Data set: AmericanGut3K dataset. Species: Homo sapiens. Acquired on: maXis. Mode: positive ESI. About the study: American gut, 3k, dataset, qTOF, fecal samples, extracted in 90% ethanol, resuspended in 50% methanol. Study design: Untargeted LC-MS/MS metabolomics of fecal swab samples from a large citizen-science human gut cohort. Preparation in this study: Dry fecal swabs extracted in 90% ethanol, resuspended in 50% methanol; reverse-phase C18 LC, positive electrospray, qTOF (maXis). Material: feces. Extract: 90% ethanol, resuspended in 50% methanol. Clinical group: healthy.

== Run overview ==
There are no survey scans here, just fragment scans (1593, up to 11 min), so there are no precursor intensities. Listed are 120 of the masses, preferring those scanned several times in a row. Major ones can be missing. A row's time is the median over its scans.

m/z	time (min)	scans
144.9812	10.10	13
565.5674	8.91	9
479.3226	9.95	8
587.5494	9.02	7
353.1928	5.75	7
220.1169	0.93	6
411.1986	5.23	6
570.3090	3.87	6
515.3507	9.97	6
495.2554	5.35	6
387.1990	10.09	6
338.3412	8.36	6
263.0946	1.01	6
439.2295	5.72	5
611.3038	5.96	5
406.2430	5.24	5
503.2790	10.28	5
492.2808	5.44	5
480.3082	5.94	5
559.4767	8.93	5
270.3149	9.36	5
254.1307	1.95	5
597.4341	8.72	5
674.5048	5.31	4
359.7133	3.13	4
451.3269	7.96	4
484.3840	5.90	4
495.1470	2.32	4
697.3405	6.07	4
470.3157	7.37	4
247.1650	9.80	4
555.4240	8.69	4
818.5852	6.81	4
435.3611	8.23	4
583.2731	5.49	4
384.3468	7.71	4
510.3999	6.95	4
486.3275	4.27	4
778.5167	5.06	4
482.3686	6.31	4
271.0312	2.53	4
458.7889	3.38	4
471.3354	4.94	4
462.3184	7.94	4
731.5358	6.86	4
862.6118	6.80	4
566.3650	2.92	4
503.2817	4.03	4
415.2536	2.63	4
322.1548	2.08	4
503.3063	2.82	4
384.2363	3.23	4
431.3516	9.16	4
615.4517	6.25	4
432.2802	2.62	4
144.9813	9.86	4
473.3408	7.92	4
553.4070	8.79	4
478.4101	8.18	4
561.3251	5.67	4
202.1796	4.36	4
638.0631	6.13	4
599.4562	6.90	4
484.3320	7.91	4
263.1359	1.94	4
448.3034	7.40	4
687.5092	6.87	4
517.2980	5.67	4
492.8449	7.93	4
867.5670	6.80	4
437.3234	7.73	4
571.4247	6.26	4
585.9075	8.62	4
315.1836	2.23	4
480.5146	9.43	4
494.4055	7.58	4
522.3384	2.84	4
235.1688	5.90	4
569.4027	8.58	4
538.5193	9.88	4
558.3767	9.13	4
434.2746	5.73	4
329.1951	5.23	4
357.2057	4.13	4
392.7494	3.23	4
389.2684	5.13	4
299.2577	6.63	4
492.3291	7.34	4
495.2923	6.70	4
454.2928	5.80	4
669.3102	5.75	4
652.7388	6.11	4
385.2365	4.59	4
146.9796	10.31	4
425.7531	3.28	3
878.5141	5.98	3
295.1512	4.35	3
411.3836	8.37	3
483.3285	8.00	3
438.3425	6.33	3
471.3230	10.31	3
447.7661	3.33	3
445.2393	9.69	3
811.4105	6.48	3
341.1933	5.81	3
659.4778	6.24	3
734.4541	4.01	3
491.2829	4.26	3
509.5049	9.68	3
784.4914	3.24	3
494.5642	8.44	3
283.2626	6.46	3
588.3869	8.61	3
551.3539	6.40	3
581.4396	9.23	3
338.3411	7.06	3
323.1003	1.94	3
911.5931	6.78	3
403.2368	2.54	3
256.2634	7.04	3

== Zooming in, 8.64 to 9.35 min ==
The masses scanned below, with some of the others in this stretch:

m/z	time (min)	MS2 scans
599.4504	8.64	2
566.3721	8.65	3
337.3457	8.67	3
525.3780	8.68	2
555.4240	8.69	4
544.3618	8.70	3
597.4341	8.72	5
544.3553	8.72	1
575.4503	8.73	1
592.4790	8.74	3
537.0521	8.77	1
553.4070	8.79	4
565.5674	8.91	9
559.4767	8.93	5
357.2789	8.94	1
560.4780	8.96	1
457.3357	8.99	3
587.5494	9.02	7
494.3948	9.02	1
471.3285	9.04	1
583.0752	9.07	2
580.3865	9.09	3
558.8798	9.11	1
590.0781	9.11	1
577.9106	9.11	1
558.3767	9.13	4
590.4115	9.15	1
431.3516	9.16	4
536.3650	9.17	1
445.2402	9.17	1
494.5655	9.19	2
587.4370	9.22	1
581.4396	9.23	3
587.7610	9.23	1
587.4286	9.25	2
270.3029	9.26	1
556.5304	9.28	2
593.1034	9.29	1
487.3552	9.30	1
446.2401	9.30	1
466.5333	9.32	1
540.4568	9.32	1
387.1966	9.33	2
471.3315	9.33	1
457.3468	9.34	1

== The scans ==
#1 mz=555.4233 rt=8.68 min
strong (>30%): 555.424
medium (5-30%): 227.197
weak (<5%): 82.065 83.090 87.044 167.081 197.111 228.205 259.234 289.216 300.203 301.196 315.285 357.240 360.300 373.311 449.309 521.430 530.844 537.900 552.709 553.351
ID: Ion formula C30H60NaO7+; adduct and structure open. A better scan would help confirm this.

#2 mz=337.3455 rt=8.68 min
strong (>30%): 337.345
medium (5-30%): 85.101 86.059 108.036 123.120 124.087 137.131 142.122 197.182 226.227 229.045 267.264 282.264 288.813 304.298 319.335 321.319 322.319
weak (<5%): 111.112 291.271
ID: Ion formula probably C23H45O+. A better scan would help confirm this.

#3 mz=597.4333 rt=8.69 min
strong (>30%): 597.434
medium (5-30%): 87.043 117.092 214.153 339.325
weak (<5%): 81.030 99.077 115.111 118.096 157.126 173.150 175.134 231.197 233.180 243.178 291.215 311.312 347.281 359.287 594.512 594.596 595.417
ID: Ion formula probably C32H62NaO8+. Another ion of the same compound would help confirm this.

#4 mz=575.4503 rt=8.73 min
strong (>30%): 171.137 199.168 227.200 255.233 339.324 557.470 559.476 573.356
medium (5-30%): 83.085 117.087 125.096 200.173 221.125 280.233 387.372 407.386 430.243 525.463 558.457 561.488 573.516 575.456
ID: Ion formula probably C32H63O8+.

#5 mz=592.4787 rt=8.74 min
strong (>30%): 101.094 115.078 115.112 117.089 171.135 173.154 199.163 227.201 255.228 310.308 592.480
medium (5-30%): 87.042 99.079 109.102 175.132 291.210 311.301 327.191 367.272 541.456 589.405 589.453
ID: Ion formula probably C32H66NO8+. A better scan would help confirm this.

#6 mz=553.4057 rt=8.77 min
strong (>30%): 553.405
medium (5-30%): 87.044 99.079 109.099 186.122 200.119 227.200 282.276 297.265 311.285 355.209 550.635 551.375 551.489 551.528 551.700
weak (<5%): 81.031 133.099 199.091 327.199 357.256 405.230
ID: Ion formula probably C30H58NaO7+. Another ion of the same compound would help confirm this.

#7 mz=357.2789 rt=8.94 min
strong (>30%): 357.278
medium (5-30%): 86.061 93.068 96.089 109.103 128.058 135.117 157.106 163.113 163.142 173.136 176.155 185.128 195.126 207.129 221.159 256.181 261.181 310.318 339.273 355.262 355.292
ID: Ion formula probably C24H37O2+.

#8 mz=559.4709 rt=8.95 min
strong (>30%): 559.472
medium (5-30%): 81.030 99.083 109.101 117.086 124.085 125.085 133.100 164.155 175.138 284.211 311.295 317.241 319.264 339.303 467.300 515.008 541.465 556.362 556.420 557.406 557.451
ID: Ion formula probably C36H63O4+.

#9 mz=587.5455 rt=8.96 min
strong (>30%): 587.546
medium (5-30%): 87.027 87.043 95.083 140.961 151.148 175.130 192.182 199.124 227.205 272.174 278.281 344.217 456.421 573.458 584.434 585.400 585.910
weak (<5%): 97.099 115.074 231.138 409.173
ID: Small ions: 151.148 C11H19+, 87.043 C4H7O2+.

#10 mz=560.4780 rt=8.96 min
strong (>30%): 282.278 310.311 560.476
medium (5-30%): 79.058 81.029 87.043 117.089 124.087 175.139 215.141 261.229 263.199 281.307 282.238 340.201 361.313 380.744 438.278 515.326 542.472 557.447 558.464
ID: Ion formula probably C34H62N3O3+. Confidence 0.50.
Assigned peaks:
- 124.087 C6H10N3+
- 282.278 C18H36NO+
- 310.311 C20H40NO+
- 560.476 C34H62N3O3+ precursor

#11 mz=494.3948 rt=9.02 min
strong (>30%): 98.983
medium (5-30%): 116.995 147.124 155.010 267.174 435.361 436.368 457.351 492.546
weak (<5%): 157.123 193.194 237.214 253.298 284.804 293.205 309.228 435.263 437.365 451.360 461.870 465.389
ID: Ion formula probably C26H57NO5P+. A better scan would help confirm this.

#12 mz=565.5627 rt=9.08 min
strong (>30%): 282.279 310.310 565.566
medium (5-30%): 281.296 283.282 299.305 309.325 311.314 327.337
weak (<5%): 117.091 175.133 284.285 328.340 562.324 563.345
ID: Likely N-[2-(hexadecanoylamino)ethyl]octadecanamide, CCCCCCCCCCCCCCCCCC(=O)NCCNC(=O)CCCCCCCCCCCCCCC or a close isomer (C36H72N2O2, [M+H]+). Confidence 0.73. Likely class: Fatty Acyls.
Assigned peaks:
- 117.091 C6H13O2+
- 281.296 C18H37N2+
- 282.279 C18H36NO+
- 299.305 C18H39N2O+
- 309.325 C20H41N2+
- 310.310 C20H40NO+
- 327.337 C20H43N2O+
- 565.566 C36H73N2O2+ precursor

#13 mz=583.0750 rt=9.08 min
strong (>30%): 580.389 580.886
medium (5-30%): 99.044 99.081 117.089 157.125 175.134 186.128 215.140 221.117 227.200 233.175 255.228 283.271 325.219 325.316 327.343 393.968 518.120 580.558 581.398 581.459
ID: Small ions: 99.081 C6H11O+, 99.044 C5H7O2+.

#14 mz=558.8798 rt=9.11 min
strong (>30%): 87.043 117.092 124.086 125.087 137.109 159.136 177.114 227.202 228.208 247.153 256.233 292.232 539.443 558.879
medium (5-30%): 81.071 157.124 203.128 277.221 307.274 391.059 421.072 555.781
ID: Small ions: 124.086 C6H10N3+, 117.092 C6H13O2+, 87.043 C4H7O2+, 81.071 C6H9+.

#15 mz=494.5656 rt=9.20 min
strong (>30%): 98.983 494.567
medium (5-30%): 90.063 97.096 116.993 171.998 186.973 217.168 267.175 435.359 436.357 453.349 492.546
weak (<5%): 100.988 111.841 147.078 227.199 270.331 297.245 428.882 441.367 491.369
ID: Ion formula probably C34H72N+. A better scan would help confirm this. Much of the strong signal is not assigned to this ion.

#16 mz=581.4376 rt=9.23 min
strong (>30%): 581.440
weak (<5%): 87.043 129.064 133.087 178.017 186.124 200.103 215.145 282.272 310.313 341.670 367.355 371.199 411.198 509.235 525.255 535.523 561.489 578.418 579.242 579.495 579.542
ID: Ion formula probably C32H62NaO7+. A better scan would help confirm this.

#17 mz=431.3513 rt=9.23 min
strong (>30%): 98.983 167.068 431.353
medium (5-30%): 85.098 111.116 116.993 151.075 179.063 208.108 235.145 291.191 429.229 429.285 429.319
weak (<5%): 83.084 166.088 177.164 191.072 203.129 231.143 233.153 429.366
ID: Ion formula C28H47O3+; adduct and structure open. A better scan would help confirm this. Much of the strong signal is not assigned to this ion.

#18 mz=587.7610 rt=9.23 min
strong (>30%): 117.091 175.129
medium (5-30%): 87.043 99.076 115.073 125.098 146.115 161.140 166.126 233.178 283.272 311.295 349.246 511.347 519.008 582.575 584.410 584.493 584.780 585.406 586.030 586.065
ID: Small ions: 161.140 C6H17N4O+, 87.043 C4H7O2+.

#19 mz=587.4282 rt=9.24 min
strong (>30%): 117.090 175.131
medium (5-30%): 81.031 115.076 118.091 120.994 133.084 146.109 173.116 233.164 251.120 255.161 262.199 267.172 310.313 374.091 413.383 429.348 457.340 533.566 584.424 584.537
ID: Ion formula probably C36H59O6+. A better scan would help confirm this.

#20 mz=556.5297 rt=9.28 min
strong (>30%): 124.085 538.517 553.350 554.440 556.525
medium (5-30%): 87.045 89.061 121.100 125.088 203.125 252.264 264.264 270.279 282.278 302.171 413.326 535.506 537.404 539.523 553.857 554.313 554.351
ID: Ion formula probably C34H70NO4+. Much of the strong signal is not assigned to this ion.

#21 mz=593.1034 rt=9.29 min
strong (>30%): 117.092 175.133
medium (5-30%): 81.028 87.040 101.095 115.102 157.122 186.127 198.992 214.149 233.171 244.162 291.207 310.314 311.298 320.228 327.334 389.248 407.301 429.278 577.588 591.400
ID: Small ions: 157.122 C9H17O2+, 117.092 C6H13O2+.

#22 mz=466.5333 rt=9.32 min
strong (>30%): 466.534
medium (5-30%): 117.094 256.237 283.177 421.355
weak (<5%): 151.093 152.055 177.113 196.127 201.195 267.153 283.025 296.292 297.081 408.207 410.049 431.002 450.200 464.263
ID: Ion formula probably C32H68N+. A better scan would help confirm this.

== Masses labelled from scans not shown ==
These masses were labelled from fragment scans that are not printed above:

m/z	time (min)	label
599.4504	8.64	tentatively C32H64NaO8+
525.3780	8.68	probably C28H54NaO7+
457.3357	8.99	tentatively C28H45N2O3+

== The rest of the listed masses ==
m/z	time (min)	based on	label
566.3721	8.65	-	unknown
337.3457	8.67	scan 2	tentatively C23H45O+
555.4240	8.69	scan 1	probably C30H60NaO7+
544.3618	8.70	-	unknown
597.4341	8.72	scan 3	tentatively C32H62NaO8+
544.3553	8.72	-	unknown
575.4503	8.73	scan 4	tentatively C32H63O8+
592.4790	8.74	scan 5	tentatively C32H66NO8+
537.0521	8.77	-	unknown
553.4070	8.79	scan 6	tentatively C30H58NaO7+
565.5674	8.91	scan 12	likely N-[2-(hexadecanoylamino)ethyl]octadecanamide or an isomer, C36H72N2O2 [M+H]+, usually a lab contaminant
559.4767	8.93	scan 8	tentatively C36H63O4+
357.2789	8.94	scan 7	tentatively C24H37O2+
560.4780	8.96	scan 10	tentatively C34H62N3O3+
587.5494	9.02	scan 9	unknown
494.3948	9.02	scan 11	tentatively C26H57NO5P+
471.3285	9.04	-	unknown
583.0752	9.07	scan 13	unknown
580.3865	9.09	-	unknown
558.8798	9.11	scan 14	unknown
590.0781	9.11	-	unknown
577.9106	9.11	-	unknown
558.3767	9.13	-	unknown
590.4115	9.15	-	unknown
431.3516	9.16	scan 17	probably C28H47O3+ (the spectrum may be mixed)
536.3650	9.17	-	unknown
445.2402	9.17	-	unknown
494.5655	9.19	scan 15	tentatively C34H72N+ (the spectrum may be mixed)
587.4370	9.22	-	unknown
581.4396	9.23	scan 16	tentatively C32H62NaO7+
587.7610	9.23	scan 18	unknown
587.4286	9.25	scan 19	tentatively C36H59O6+
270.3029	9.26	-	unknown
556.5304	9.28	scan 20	tentatively C34H70NO4+ (the spectrum may be mixed)
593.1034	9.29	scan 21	unknown
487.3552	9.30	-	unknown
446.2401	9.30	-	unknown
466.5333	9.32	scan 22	tentatively C32H68N+
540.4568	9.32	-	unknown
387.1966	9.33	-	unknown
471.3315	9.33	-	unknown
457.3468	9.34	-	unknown